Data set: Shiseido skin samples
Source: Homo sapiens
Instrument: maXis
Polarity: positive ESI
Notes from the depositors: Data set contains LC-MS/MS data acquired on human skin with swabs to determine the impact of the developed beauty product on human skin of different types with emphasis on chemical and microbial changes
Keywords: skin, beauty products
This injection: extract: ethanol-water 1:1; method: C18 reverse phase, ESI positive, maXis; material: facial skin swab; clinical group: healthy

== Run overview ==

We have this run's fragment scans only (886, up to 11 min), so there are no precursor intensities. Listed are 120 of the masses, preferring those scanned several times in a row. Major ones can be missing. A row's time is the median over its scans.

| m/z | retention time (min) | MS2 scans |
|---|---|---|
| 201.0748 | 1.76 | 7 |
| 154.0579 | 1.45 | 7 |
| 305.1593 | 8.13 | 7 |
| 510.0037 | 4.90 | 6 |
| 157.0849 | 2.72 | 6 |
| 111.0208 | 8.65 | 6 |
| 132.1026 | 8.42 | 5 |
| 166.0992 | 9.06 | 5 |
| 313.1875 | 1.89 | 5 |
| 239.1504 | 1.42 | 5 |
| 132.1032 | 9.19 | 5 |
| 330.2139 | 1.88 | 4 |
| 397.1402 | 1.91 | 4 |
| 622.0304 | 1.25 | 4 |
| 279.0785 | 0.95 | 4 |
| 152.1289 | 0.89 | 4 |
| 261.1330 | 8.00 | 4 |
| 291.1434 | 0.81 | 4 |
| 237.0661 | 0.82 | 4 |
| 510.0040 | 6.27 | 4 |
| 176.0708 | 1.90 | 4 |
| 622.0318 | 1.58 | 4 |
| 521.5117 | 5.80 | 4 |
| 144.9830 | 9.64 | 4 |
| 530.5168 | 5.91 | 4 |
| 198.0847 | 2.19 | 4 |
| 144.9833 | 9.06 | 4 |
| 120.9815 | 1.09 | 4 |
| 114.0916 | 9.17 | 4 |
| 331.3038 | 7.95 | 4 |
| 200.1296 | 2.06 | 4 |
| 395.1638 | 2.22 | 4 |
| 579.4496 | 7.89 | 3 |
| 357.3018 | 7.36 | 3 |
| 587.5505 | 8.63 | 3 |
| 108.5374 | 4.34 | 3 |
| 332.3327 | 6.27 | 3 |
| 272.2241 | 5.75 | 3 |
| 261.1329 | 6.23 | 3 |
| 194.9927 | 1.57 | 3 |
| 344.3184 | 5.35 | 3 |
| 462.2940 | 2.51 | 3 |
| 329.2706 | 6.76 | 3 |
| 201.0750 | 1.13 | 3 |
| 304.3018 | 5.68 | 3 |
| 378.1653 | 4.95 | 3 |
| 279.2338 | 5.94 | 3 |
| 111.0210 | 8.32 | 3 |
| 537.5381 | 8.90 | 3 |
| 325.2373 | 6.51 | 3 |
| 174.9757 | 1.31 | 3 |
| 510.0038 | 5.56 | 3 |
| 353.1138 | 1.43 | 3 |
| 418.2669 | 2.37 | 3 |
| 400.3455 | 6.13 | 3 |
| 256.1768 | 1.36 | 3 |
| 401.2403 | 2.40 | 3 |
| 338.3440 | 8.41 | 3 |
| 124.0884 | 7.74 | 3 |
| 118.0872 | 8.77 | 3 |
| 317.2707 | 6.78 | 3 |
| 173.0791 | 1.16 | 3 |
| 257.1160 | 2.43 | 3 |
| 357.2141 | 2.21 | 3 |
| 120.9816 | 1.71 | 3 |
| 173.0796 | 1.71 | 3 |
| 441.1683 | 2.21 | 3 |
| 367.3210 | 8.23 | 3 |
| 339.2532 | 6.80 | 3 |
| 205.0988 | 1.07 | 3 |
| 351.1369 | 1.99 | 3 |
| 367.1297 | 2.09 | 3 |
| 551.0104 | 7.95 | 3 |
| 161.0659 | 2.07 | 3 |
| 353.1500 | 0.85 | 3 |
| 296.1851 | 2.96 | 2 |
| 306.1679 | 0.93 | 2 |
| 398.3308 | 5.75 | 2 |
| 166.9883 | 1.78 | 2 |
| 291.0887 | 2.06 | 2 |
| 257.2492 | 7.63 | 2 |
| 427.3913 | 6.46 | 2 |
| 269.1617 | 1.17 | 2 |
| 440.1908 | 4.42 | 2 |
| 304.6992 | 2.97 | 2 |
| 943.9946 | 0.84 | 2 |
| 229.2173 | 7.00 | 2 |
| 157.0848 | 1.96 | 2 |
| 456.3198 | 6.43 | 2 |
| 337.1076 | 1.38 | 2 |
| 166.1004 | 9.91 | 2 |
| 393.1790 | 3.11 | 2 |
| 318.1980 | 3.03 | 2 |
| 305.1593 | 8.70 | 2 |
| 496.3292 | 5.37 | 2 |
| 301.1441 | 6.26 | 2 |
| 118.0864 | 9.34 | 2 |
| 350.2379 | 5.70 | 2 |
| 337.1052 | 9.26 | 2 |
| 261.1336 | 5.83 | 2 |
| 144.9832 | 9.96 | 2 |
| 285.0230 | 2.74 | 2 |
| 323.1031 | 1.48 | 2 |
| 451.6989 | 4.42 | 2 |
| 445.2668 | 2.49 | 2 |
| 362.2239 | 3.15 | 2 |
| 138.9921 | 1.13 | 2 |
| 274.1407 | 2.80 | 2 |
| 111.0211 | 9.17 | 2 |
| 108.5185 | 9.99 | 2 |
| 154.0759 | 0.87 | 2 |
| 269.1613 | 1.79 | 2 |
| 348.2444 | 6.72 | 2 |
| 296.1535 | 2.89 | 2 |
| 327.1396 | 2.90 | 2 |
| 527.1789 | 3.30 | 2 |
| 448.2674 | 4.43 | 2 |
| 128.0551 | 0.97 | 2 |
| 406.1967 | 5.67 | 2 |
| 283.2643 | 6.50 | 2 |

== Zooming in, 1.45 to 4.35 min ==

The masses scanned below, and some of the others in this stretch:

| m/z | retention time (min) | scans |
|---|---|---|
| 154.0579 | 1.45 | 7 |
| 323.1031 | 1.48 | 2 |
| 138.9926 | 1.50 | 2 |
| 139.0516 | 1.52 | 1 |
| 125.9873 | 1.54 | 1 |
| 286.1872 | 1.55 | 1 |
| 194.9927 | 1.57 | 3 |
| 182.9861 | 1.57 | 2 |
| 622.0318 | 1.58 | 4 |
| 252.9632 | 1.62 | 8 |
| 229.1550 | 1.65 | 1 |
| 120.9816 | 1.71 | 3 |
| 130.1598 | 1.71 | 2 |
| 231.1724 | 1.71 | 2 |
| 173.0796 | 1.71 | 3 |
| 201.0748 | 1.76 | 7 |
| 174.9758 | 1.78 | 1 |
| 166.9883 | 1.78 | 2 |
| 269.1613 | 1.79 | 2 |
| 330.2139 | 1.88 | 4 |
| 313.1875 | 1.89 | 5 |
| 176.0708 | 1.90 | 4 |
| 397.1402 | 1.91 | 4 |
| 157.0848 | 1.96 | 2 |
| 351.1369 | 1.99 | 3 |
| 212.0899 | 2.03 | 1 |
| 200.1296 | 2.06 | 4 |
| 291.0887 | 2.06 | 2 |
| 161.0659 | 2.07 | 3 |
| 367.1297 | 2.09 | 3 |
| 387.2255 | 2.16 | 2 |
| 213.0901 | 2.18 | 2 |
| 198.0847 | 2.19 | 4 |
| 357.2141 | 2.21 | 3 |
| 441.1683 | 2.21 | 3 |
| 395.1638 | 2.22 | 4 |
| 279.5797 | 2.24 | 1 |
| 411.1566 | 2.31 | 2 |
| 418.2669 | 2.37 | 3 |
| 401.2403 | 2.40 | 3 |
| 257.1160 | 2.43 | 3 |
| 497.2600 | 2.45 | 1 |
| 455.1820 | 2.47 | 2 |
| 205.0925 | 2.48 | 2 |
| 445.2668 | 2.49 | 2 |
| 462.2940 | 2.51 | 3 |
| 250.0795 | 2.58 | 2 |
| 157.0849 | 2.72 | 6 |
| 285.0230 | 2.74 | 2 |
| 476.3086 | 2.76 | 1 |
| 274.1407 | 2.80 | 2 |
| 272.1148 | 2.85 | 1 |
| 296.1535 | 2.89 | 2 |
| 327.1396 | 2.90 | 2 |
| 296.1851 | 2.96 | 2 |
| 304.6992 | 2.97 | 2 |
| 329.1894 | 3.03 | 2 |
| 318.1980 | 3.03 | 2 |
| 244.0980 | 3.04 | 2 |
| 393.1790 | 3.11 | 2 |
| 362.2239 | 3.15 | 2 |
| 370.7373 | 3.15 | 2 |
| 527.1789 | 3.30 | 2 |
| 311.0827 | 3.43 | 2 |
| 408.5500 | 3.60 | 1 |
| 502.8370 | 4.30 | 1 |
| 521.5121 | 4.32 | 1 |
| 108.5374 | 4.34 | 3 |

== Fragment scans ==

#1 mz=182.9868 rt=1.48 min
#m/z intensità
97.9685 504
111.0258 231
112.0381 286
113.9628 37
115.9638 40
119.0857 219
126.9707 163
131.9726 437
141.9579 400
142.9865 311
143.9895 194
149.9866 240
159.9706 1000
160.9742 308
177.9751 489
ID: Reads as inorganic or metal-containing ion. Estimated probability 0.80.

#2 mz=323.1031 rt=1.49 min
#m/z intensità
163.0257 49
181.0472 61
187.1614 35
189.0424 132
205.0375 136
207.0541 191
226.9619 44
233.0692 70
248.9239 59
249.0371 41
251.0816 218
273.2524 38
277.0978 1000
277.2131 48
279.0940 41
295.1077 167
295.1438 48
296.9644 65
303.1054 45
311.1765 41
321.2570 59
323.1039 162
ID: Tentative composition C18H15N2O4+. This scan alone may not settle the call. Estimated probability 0.74.
Peaks:
  207.0541 = C13H7N2O+
  233.0692 = C15H9N2O+
  251.0816 = C15H11N2O2+
  277.0978 = C17H13N2O2+
  295.1077 = C17H15N2O3+
  323.1039 = precursor

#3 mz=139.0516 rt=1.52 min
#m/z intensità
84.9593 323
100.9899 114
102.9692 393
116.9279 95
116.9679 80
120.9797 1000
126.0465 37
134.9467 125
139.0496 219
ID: Reads as inorganic or metal-containing ion. Estimated probability 0.80.

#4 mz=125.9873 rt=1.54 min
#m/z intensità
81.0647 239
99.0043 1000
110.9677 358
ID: Reads as inorganic or metal-containing ion. This scan alone may not settle the call. Estimated probability 0.69.

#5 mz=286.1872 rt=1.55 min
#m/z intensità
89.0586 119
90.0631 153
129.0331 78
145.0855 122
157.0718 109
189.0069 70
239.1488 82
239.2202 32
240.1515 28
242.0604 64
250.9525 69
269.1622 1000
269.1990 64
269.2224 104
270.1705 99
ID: C11H28NO7+; most likely C11H24O7 as [M+NH4]+. No structure assigned. This scan alone may not settle the call. Estimated probability 0.92.
Peaks:
  89.0586 = C4H9O2+
  145.0855 = C7H13O3+
  239.1488 = C10H23O6+
  269.1622 = C11H25O7+
Chance of each structure for C11H24O7 [M+NH4]+:
  2-[2-[2,3-bis(2-hydroxyethoxy)propoxy]ethoxy]ethanol, OCCOCCOCC(COCCO)OCCO, p=0.12
  1,3-bis[2-(2-hydroxyethoxy)ethoxy]propan-2-ol, OCCOCCOCC(O)COCCOCCO, p=0.12
  OCCOCC(CO)(COCCO)COCCO, p=0.06
  COCC(CO)(CO)COCC(CO)(CO)CO, p=0.06
  other, p=0.64

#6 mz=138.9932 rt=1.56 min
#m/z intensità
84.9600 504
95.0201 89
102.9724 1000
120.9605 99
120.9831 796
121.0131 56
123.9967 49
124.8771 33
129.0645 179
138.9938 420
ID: Likely calcium adduct ion: CaCH7O5+. Estimated probability 0.79.

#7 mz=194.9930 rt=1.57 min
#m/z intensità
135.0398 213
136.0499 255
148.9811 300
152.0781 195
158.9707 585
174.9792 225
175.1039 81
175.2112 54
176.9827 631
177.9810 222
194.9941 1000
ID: Reads as inorganic or metal-containing ion. This scan alone may not settle the call. Estimated probability 0.60.

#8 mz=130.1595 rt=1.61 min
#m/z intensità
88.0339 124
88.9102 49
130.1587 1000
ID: Tentative composition C8H20N+. This scan alone may not settle the call.

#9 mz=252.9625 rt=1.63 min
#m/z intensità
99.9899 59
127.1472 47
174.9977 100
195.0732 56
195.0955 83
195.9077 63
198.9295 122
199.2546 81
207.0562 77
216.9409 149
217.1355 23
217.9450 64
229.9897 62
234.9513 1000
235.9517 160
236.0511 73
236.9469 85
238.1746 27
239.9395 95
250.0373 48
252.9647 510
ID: Reads as inorganic or metal-containing ion. Estimated probability 0.80.

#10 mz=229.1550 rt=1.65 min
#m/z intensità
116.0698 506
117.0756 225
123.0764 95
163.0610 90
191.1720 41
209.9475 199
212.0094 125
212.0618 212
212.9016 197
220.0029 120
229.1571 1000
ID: Composition C11H21N2O3+; not identified further. This scan alone may not settle the call.

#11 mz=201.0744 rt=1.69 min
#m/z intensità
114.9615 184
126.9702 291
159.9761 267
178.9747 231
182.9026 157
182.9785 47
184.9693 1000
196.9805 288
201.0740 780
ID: Reads as inorganic or metal-containing ion. This scan alone may not settle the call. Estimated probability 0.77.

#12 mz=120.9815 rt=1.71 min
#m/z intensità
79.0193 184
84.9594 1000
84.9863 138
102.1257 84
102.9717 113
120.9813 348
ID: Losses from the precursor: H2O to 102.9717, 2 H2O to 84.9594.

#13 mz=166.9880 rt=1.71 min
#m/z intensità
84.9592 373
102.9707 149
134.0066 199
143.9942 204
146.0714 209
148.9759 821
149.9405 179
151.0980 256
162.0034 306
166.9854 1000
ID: Reads as inorganic or metal-containing ion. Estimated probability 0.80.

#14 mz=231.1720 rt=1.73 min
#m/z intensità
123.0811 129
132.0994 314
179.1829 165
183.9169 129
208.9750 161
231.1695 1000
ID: Tentative composition C11H23N2O3+. This scan alone may not settle the call.

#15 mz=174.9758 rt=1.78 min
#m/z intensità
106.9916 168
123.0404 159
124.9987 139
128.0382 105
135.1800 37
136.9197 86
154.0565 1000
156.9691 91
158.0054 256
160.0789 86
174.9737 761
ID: Reads as inorganic or metal-containing ion. This scan alone may not settle the call. Estimated probability 0.78.

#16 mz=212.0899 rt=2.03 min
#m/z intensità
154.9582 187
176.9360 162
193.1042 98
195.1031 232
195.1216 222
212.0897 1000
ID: Tentative composition C8H15NNaO4+. Another ion of the same compound would help confirm this.

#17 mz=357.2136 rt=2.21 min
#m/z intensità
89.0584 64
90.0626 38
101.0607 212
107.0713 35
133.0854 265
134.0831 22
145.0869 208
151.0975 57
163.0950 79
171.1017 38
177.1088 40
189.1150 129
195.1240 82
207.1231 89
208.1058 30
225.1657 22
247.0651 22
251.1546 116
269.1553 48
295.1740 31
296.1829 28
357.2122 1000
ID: C15H33O9+; most likely C15H32O9 as [M+H]+. No structure assigned. Estimated probability 0.95.
Peaks:
  89.0584 = C4H9O2+
  101.0607 = C5H9O2+
  107.0713 = C4H11O3+
  133.0854 = C6H13O3+
  145.0869 = C7H13O3+
  151.0975 = C6H15O4+
  163.0950 = C7H15O4+
  171.1017 = C9H15O3+
  195.1240 = C8H19O5+
  207.1231 = C9H19O5+
  295.1740 = C13H27O7+
  357.2122 = precursor
Chance of each structure for C15H32O9 [M+H]+:
  1,3-bis[2-[2-(2-hydroxyethoxy)ethoxy]ethoxy]propan-2-ol, OCCOCCOCCOCC(O)COCCOCCOCCO, p=0.08
  OCCOCCOCC(COCCOCCO)OCCOCCO, p=0.08
  OCCOCCOCCOCCOCCOCCOCC(O)CO, p=0.04
  other, p=0.80

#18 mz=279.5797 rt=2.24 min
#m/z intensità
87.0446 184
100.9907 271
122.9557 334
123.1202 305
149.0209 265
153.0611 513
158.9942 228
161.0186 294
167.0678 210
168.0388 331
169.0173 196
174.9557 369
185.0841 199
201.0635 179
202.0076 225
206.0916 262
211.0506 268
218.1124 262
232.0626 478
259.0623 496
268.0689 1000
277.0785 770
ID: Unassigned.

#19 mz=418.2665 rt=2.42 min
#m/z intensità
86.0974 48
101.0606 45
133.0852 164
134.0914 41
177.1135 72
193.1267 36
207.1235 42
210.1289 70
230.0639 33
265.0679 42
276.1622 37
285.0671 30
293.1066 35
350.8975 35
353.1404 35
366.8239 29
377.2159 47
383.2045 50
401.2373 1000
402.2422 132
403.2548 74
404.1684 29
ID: Composition C17H40NO10+; not identified further. Another ion of the same compound would help confirm this. Estimated probability 0.92.
Peaks:
  101.0606 = C5H9O2+
  133.0852 = C6H13O3+
  177.1135 = C8H17O4+
  207.1235 = C9H19O5+
  210.1289 = C15H16N+
  401.2373 = C17H37O10+

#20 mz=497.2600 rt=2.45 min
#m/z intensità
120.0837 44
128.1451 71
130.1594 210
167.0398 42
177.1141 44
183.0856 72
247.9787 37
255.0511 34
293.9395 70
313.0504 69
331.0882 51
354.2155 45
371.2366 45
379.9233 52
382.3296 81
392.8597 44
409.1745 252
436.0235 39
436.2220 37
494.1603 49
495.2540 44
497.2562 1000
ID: Fragments with one fitting formula: 130.1594 C8H20N+, 128.1451 C8H18N+.

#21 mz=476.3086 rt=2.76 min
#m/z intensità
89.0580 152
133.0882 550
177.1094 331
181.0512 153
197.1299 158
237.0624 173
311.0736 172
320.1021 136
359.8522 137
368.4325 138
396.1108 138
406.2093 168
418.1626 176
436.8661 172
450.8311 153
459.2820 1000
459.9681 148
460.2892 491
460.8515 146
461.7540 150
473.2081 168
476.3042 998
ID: Tentative composition C20H46NO11+.

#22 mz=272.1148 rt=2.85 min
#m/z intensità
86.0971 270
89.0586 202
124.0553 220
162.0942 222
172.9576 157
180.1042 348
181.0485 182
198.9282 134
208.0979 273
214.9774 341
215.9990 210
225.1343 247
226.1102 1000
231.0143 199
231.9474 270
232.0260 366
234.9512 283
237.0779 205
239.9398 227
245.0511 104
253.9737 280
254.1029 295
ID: Losses from the precursor: H2O to 254.1029, H2O + NH3 to 237.0779, CH2O2 to 226.1102, CH2O2 + H2O to 208.0979. Fragments with one fitting formula: 89.0586 C4H9O2+, 86.0971 C5H12N+. Commonly read as 89.0586 (polyethylene glycol unit), 86.0971 (leucine or isoleucine immonium), though other structures fit.

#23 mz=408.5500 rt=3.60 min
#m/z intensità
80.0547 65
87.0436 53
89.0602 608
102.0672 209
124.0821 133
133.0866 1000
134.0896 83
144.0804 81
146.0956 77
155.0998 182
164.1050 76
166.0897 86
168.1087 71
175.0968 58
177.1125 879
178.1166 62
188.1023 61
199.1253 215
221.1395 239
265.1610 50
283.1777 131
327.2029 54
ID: Fragments with one fitting formula: 89.0602 C4H9O2+, 87.0436 C4H7O2+. Commonly read as 89.0602 (polyethylene glycol unit), though other structures fit.

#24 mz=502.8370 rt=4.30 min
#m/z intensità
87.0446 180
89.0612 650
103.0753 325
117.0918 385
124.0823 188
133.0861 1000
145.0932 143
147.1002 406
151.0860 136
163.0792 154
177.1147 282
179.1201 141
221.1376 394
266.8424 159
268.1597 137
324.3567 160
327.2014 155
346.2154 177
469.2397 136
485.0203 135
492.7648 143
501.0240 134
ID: Fragments with one fitting formula: 89.0612 C4H9O2+, 87.0446 C4H7O2+. Commonly read as 89.0612 (polyethylene glycol unit), though other structures fit.

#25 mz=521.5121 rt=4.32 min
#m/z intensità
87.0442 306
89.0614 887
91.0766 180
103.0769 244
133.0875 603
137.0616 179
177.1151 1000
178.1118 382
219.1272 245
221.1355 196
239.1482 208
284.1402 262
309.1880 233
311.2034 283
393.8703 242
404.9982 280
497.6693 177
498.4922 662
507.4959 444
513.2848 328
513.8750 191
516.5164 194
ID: Fragments with one fitting formula: 91.0766 C4H11O2+, 89.0614 C4H9O2+, 87.0442 C4H7O2+. Commonly read as 89.0614 (polyethylene glycol unit), though other structures fit.

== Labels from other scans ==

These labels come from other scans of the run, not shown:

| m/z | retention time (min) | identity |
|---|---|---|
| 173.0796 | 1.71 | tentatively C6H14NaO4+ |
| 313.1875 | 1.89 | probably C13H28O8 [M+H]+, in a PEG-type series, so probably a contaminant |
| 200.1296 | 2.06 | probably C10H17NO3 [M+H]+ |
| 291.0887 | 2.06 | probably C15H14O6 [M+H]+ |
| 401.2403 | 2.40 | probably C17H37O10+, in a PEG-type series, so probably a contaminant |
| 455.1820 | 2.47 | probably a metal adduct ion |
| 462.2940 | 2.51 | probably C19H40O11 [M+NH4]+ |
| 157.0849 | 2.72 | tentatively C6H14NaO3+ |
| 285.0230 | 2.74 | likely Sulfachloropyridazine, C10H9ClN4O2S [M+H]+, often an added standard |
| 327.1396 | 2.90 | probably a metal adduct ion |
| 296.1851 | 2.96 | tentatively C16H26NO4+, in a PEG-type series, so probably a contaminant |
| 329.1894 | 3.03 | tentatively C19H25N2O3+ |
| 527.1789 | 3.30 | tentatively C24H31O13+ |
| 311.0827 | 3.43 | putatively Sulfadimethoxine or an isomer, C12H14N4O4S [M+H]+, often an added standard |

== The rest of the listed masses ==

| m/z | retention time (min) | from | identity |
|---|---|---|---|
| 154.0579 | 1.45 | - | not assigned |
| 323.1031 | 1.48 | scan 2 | tentatively C18H15N2O4+ |
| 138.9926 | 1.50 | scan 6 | probably a calcium adduct ion |
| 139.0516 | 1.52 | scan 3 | probably an inorganic or metal-containing ion |
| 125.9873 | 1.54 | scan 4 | probably an inorganic or metal-containing ion |
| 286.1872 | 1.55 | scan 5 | probably C11H24O7 [M+NH4]+ |
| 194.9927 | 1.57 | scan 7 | probably an inorganic or metal-containing ion |
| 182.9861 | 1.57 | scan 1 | probably an inorganic or metal-containing ion |
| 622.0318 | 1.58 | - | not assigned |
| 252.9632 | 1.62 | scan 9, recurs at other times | probably an inorganic or metal-containing ion (perhaps background, or a peak's tail) |
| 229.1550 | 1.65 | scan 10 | probably C11H21N2O3+ |
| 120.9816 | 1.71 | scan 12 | not assigned |
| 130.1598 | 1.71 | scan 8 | tentatively C8H20N+ |
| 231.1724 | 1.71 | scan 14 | tentatively C11H23N2O3+ |
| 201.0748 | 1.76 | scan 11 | probably an inorganic or metal-containing ion |
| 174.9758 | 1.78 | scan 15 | probably an inorganic or metal-containing ion |
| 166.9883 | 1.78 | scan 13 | probably an inorganic or metal-containing ion |
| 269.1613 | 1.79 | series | probably an ethoxylated polymer, one of a series with steps of C2H4O |
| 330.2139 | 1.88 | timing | probably [M+NH4]+ of the molecule that gives 313.1875 (C13H28O8), in a PEG-type series, so probably a contaminant |
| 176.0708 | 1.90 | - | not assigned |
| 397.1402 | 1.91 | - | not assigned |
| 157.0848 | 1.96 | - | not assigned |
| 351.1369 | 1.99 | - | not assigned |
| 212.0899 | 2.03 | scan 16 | tentatively C8H15NNaO4+ |
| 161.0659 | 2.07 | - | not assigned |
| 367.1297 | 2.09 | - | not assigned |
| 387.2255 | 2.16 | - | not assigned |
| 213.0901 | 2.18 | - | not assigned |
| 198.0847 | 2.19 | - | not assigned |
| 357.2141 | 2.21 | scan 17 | probably C15H32O9 [M+H]+, in a PEG-type series, so probably a contaminant |
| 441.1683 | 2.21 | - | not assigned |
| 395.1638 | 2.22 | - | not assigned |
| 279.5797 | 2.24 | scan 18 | not assigned |
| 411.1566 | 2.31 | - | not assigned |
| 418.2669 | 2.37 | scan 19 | probably C17H40NO10+ |
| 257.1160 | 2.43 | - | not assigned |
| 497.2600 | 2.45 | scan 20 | not assigned |
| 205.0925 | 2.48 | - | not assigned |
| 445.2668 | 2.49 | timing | probably [M+H]+ of the molecule that gives 462.2940 (C19H40O11) |
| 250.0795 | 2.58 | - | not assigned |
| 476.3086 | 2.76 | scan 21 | tentatively C20H46NO11+, in a PEG-type series, so probably a contaminant |
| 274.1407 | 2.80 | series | probably an ethoxylated polymer, one of a series with steps of C2H4O |
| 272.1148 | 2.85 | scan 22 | not assigned |
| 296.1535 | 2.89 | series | probably an ethoxylated polymer, one of a series with steps of C2H4O |
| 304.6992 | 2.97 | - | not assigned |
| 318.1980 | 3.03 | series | probably an ethoxylated polymer, one of a series with steps of C2H4O |
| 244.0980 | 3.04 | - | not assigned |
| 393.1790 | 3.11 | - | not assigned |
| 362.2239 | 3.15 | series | probably an ethoxylated polymer, one of a series with steps of C2H4O |
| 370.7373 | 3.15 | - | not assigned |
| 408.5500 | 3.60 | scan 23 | not assigned |
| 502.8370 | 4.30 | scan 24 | not assigned |
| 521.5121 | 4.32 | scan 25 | not assigned |
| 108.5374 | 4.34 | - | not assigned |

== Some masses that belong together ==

- At 1.89 min, 2 masses probably come from one molecule, C13H28O8, in a PEG-type series, so probably a contaminant: 313.1875 [M+H]+ and 330.2139 [M+NH4]+.
- At 2.51 min, 2 masses probably come from one molecule, C19H40O11: 462.2940 [M+NH4]+ and 445.2668 [M+H]+.